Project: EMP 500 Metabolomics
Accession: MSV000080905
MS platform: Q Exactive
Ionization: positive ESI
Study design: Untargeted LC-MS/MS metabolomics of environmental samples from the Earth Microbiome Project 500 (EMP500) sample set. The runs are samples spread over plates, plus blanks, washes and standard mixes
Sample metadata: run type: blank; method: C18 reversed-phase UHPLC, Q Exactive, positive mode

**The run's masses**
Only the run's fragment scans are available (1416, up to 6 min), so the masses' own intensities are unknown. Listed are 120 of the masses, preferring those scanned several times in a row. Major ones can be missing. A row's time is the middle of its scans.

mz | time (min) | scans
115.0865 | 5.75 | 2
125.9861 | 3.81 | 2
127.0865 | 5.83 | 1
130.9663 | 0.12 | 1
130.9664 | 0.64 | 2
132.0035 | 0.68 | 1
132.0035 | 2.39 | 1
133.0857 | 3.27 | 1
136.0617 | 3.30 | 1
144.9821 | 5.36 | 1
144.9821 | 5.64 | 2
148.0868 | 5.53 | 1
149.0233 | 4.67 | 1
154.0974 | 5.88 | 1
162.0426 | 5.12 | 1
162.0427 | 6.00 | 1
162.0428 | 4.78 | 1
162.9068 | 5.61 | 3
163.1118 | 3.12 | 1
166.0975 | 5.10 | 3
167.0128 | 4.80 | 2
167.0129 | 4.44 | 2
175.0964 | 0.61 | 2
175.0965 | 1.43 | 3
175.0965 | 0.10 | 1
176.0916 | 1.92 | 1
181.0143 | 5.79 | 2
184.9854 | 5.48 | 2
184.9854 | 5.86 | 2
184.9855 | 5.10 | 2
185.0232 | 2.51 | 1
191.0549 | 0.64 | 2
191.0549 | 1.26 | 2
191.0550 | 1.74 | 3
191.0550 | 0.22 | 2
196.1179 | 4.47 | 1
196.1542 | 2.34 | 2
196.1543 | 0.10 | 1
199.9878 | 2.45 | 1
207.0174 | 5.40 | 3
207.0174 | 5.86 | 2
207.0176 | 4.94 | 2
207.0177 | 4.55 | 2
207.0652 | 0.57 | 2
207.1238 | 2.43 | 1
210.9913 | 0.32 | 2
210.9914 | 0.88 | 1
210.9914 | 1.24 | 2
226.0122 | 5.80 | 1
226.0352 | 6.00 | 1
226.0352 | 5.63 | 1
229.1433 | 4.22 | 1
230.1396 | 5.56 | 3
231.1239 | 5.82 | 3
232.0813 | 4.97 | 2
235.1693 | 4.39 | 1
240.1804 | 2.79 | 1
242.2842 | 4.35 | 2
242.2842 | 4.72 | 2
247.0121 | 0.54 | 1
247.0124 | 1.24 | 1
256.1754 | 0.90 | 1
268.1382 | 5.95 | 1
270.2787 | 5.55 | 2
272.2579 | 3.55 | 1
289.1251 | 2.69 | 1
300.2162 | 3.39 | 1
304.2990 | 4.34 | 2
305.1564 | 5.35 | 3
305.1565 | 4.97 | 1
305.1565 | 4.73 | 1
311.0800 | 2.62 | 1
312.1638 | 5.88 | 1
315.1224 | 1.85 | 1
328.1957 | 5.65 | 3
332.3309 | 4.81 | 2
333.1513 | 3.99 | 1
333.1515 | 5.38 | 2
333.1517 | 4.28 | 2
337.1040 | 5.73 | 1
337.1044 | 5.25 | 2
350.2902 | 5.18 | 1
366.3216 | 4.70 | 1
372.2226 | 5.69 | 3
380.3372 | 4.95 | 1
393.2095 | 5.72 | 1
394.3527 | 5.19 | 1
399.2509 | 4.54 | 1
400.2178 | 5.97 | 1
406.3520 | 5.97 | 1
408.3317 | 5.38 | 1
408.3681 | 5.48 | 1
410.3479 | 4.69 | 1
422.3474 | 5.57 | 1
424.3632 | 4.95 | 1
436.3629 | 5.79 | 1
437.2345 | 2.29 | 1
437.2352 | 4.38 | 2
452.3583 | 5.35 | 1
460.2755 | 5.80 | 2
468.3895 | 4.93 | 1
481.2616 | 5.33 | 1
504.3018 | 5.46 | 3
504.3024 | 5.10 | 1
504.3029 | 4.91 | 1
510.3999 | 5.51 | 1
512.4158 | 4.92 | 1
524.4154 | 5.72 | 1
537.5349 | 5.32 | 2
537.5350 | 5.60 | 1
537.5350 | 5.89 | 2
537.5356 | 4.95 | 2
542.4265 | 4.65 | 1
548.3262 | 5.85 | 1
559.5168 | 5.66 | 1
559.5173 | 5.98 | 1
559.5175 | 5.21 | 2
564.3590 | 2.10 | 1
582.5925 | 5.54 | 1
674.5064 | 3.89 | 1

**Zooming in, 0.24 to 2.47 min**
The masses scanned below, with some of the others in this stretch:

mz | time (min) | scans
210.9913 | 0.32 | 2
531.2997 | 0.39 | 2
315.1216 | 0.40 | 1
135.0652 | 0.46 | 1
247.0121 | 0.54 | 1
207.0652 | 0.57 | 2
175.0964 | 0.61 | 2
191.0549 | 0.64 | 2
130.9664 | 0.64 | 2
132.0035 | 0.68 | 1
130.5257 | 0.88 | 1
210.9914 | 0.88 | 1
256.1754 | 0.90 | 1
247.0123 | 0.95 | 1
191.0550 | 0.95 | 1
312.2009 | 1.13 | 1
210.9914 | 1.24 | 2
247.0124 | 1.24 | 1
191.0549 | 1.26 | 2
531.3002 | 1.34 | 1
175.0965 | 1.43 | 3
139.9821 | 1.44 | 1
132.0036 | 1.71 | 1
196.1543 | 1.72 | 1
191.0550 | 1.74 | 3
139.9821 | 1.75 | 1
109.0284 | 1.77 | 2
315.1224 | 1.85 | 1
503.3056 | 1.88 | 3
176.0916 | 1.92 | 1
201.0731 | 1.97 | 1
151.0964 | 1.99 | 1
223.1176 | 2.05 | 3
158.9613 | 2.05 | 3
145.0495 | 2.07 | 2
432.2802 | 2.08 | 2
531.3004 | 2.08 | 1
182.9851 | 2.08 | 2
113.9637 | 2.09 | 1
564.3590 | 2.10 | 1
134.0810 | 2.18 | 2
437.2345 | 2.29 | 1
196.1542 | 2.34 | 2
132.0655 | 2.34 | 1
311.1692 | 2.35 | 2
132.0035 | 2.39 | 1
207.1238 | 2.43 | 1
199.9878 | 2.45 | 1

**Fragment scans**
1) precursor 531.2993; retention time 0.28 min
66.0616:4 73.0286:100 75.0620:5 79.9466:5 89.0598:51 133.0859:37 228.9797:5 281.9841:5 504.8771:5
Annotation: Tentative composition C23H47O13+. (p = 0.70).
Assigned peaks: 73.0286: C3H5O2+ | 89.0598: C4H9O2+
Ranked candidates for C23H46O13 [M+H]+: O=C(O)CCOCCOCCOCCOCCOCCOCCOCCOCCOCCOCCO (0.11) | O=COCCOCCOCCOCCOCCOCCOCCOCCOCCOCCOCCO (in silico) (0.07) | COC(=O)COCCOCCOCCOCCOCCOCCOCCOCCOCCOCCO (0.06) | other (0.76)

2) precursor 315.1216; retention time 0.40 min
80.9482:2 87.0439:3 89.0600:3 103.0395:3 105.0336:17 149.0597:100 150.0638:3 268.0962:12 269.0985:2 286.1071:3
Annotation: Likely Diethylene glycol dibenzoate, O=C(OCCOCCOC(=O)c1ccccc1)c1ccccc1 or a close isomer (C18H18O5, [M+H]+). (p = 0.87).
Assigned peaks: 105.0336: C7H5O+ | 149.0597: C9H9O2+
Ranked candidates for C18H18O5 [M+H]+: Diethylene glycol dibenzoate, O=C(OCCOCCOC(=O)c1ccccc1)c1ccccc1 (0.41) | other (0.59)

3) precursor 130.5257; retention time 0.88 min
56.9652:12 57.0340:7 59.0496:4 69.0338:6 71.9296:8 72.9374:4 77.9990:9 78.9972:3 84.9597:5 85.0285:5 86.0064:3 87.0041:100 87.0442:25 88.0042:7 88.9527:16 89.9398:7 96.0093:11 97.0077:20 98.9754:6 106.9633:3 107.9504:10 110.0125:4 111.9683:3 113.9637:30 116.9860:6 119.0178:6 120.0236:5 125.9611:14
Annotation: No formula scored well. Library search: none.

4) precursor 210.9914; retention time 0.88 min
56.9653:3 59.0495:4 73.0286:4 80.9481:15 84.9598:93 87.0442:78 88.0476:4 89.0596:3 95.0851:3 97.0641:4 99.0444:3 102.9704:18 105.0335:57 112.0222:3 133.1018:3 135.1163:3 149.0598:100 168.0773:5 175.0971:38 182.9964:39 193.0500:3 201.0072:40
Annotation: Neutral losses: CO to 182.9964. Fragments with one fitting formula: 87.0442 C4H7O2+. No formula scored well. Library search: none.

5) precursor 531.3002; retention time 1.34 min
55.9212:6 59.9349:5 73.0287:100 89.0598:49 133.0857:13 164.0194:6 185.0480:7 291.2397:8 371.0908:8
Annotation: Tentative composition C23H47O13+. (p = 0.70).
Assigned peaks: 73.0287: C3H5O2+ | 89.0598: C4H9O2+
Ranked candidates for C23H46O13 [M+H]+: O=C(O)CCOCCOCCOCCOCCOCCOCCOCCOCCOCCOCCO (0.11) | O=COCCOCCOCCOCCOCCOCCOCCOCCOCCOCCOCCO (in silico) (0.07) | COC(=O)COCCOCCOCCOCCOCCOCCOCCOCCOCCOCCO (0.06) | other (0.76)

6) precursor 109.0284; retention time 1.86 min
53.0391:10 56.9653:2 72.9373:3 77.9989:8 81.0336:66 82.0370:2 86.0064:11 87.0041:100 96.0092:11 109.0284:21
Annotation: Ion formula C6H5O2+; adduct and structure open. Some main peaks are unassigned, so the spectrum may be mixed.

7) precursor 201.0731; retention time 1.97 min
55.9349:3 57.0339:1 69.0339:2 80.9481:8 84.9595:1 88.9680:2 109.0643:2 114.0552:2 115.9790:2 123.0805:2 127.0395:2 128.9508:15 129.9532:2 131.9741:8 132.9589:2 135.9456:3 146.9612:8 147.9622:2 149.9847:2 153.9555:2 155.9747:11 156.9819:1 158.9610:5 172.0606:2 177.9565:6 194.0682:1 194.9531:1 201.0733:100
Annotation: Likely inorganic or metal-containing ion. (p = 0.80)

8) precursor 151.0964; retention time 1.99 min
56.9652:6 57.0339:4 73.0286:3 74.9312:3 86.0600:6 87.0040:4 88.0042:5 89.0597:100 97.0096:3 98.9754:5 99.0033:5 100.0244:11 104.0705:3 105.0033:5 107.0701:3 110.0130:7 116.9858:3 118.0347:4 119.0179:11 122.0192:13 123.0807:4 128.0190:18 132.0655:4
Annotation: [M+H]+ of C6H14O4, probably Triethylene glycol, OCCOCCOCCO. (p = 0.79).
Assigned peaks: 89.0597: C4H9O2+
Ranked candidates for C6H14O4 [M+H]+: Triethylene glycol, OCCOCCOCCO (0.79) | other (0.21)

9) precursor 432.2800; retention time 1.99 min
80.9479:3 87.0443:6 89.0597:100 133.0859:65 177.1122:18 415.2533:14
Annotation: [M+NH4]+ of C18H38O10, probably Nonaethylene glycol, OCCOCCOCCOCCOCCOCCOCCOCCOCCO. (p = 0.88).
Assigned peaks: 87.0443: C4H7O2+ | 89.0597: C4H9O2+ | 415.2533: C18H39O10+
Ranked candidates for C18H38O10 [M+NH4]+: Nonaethylene glycol, OCCOCCOCCOCCOCCOCCOCCOCCOCCO (0.88) | other (0.12)

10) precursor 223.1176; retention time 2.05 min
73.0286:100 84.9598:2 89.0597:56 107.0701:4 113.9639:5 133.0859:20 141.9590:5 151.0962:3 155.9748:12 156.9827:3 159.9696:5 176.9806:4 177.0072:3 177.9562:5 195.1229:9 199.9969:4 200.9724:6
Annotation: [M+H]+ of C9H18O6, probably 2-[2-[2-(2-hydroxyethoxy)ethoxy]ethoxy]ethyl formate, O=COCCOCCOCCOCCO. (p = 0.76).
Assigned peaks: 73.0286: C3H5O2+ | 89.0597: C4H9O2+ | 195.1229: C8H19O5+
Ranked candidates for C9H18O6 [M+H]+: 2-[2-[2-(2-hydroxyethoxy)ethoxy]ethoxy]ethyl formate, O=COCCOCCOCCOCCO (0.76) | other (0.24)

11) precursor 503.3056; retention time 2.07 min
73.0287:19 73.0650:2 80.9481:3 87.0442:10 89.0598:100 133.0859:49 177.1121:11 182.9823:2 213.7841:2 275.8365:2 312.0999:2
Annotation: [M+H]+ of C22H46O12, probably undecaethylene glycol, OCCOCCOCCOCCOCCOCCOCCOCCOCCOCCOCCO. (p = 0.85). Class: Organooxygen compounds.
Assigned peaks: 73.0287: C3H5O2+ | 87.0442: C4H7O2+ | 89.0598: C4H9O2+
Ranked candidates for C22H46O12 [M+H]+: undecaethylene glycol, OCCOCCOCCOCCOCCOCCOCCOCCOCCOCCOCCO (0.85) | other (0.15)

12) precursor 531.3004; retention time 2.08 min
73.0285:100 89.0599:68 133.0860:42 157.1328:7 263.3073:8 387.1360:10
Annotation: Tentative composition C23H47O13+. (p = 0.70).
Assigned peaks: 73.0285: C3H5O2+ | 89.0599: C4H9O2+
Ranked candidates for C23H46O13 [M+H]+: O=C(O)CCOCCOCCOCCOCCOCCOCCOCCOCCOCCOCCO (0.11) | O=COCCOCCOCCOCCOCCOCCOCCOCCOCCOCCOCCO (in silico) (0.07) | COC(=O)COCCOCCOCCOCCOCCOCCOCCOCCOCCOCCO (0.06) | other (0.76)

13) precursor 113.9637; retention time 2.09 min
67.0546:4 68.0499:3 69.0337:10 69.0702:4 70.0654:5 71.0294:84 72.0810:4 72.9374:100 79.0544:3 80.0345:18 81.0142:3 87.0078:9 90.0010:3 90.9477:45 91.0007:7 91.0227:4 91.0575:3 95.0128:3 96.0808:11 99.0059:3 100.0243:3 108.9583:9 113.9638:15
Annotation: Likely iron adduct ion: FeC2H4NO+. A better scan would help confirm this. (p = 0.95)

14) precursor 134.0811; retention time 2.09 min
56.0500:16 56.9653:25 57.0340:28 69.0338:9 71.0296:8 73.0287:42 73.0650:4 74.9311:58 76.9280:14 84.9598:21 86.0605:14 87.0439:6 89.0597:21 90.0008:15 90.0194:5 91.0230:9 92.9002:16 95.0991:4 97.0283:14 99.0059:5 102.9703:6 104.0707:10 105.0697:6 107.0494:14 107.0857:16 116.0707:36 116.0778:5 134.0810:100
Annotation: Neutral losses: H2O to 116.0707, CH2O to 104.0707, CH3NO to 89.0597. Fragments with one fitting formula: 116.0707 C5H10NO2+, 104.0707 C4H10NO2+, 89.0597 C4H9O2+, 87.0439 C4H7O2+, 86.0605 C4H8NO+, 73.0650 C4H9O+, 73.0287 C3H5O2+, 57.0340 C3H5O+, 56.0500 C3H6N+. No formula scored well. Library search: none.

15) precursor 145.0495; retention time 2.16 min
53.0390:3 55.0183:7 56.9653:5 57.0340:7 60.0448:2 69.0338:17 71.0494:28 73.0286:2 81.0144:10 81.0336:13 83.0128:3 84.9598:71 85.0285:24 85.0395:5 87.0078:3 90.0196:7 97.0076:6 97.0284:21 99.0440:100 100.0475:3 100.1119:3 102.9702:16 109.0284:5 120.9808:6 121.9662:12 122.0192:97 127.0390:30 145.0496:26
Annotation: Tentative composition C6H9O4+. (p = 0.88).
Assigned peaks: 55.0183: C3H3O+ | 57.0340: C3H5O+ | 69.0338: C4H5O+ | 71.0494: C4H7O+ | 81.0336: C5H5O+ | 85.0285: C4H5O2+ | 97.0284: C5H5O2+ | 99.0440: C5H7O2+ | 109.0284: C6H5O2+ | 127.0390: C6H7O3+ | 145.0496: C6H9O4+ (precursor)

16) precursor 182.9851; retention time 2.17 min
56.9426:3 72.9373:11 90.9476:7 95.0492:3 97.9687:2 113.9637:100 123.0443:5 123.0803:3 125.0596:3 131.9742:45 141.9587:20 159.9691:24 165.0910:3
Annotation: Likely inorganic or metal-containing ion. (p = 0.80)

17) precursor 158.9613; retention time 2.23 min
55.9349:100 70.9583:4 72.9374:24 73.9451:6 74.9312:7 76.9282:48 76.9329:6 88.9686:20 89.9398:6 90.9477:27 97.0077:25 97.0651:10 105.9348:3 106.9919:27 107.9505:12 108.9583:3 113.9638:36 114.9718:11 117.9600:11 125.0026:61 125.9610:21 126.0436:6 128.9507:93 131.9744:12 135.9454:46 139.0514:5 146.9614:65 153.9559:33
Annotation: Likely salt cluster ion. (p = 0.80)

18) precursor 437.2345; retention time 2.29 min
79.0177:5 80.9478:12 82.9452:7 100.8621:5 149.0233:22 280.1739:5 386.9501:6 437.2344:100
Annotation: Ion formula C18H38NaO10+; adduct and structure open. Another ion of the same compound would help confirm this.

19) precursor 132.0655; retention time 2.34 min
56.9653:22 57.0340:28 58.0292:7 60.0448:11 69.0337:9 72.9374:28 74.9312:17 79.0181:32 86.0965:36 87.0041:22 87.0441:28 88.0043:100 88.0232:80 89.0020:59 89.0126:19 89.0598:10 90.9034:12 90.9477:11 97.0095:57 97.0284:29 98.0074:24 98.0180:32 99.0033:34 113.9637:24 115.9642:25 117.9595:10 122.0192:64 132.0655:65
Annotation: Tentative composition C5H10NO3+. This spectrum alone may not be enough to confirm it. Some main peaks are unassigned, so the spectrum may be mixed.

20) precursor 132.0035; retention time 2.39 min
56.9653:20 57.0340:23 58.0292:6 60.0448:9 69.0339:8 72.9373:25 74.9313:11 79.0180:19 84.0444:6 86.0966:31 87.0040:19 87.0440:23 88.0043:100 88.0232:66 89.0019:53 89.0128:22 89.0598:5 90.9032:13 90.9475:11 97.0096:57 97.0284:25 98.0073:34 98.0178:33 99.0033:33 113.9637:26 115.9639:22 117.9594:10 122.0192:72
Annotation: No formula scored well. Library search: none.

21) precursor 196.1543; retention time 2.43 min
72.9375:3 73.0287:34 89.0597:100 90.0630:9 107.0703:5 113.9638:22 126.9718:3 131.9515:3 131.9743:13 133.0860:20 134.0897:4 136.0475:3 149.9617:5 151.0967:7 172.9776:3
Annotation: [M+NH4]+ of C8H18O4; a weak lead is 2-[2-(2-Ethoxyethoxy)ethoxy]ethanol, CCOCCOCCOCCO or something close to it. (p = 0.63).
Assigned peaks: 73.0287: C3H5O2+ | 89.0597: C4H9O2+ | 107.0703: C4H11O3+ | 151.0967: C6H15O4+
Ranked candidates for C8H18O4 [M+NH4]+: 2-[2-(2-Ethoxyethoxy)ethoxy]ethanol, CCOCCOCCOCCO (0.50) | other (0.50)

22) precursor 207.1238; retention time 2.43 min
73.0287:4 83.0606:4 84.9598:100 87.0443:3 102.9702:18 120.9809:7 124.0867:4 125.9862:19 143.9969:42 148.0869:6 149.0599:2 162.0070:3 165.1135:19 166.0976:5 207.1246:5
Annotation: Tentative composition C10H15N4O+. Another ion of the same compound would help confirm this. Some main peaks are unassigned, so the spectrum may be mixed.

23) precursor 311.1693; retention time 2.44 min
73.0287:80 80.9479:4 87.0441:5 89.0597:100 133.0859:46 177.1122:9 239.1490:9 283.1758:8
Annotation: [M+H]+ of C13H26O8, probably O=COCCOCCOCCOCCOCCOCCO. (p = 0.71).
Assigned peaks: 73.0287: C3H5O2+ | 87.0441: C4H7O2+ | 89.0597: C4H9O2+ | 239.1490: C10H23O6+ | 283.1758: C12H27O7+
Ranked candidates for C13H26O8 [M+H]+: O=COCCOCCOCCOCCOCCOCCO (0.71) | O=C(O)CCOCCOCCOCCOCCOCCO (0.03) | other (0.26)

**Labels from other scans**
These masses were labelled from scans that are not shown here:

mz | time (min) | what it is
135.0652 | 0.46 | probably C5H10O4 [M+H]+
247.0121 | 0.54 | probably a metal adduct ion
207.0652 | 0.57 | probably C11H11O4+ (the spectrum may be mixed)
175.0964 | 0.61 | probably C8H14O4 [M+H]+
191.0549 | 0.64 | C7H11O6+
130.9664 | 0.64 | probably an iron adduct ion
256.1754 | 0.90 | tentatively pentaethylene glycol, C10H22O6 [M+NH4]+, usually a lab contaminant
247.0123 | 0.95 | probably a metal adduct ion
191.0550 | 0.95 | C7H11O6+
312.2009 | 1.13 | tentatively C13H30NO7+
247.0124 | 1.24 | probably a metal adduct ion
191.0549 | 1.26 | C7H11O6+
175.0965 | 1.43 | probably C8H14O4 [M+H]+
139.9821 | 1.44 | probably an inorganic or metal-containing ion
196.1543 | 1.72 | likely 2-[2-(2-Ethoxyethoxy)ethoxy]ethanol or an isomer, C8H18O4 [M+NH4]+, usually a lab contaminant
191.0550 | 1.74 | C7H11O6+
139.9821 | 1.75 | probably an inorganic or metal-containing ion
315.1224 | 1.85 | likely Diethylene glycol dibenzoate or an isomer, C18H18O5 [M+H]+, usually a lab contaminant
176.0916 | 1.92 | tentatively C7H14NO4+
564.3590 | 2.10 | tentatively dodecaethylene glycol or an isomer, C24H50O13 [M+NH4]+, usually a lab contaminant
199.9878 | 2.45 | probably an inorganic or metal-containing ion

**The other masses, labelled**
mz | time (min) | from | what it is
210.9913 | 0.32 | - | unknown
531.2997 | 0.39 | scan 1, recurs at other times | tentatively C23H47O13+ (perhaps background, or a peak's tail)
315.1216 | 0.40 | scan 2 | likely Diethylene glycol dibenzoate or an isomer, C18H18O5 [M+H]+, usually a lab contaminant
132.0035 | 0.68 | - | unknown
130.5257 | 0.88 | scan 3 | unknown
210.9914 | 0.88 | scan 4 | unknown
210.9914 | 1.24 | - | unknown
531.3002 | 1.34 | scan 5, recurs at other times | tentatively C23H47O13+ (perhaps background, or a peak's tail)
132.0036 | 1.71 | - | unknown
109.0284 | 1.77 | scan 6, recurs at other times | probably C6H5O2+ (the spectrum may be mixed) (perhaps background, or a peak's tail)
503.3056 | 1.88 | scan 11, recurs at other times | likely undecaethylene glycol, C22H46O12 [M+H]+, usually a lab contaminant (perhaps background, or a peak's tail)
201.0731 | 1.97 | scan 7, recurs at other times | probably an inorganic or metal-containing ion (perhaps background, or a peak's tail)
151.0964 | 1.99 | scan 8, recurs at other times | likely Triethylene glycol, C6H14O4 [M+H]+, usually a lab contaminant (perhaps background, or a peak's tail)
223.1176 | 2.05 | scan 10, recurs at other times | likely 2-[2-[2-(2-hydroxyethoxy)ethoxy]ethoxy]ethyl formate, C9H18O6 [M+H]+, usually a lab contaminant (perhaps background, or a peak's tail)
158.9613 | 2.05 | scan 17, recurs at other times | probably a salt cluster ion (perhaps background, or a peak's tail)
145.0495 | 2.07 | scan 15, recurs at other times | tentatively C6H9O4+ (perhaps background, or a peak's tail)
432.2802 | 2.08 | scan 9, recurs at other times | likely Nonaethylene glycol, C18H38O10 [M+NH4]+, usually a lab contaminant (perhaps background, or a peak's tail)
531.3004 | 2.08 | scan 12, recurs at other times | tentatively C23H47O13+ (perhaps background, or a peak's tail)
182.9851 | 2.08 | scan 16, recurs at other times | probably an inorganic or metal-containing ion (perhaps background, or a peak's tail)
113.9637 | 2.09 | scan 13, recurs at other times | probably an iron adduct ion (perhaps background, or a peak's tail)
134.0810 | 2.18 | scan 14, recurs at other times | unknown (perhaps background, or a peak's tail)
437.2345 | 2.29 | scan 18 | probably C18H38NaO10+
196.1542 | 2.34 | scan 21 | tentatively 2-[2-(2-Ethoxyethoxy)ethoxy]ethanol or an isomer, C8H18O4 [M+NH4]+, usually a lab contaminant
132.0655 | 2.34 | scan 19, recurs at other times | tentatively C5H10NO3+ (the spectrum may be mixed) (perhaps background, or a peak's tail)
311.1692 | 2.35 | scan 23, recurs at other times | likely O=COCCOCCOCCOCCOCCOCCO, C13H26O8 [M+H]+, usually a lab contaminant (perhaps background, or a peak's tail)
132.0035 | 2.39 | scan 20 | unknown
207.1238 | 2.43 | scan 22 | tentatively C10H15N4O+ (the spectrum may be mixed)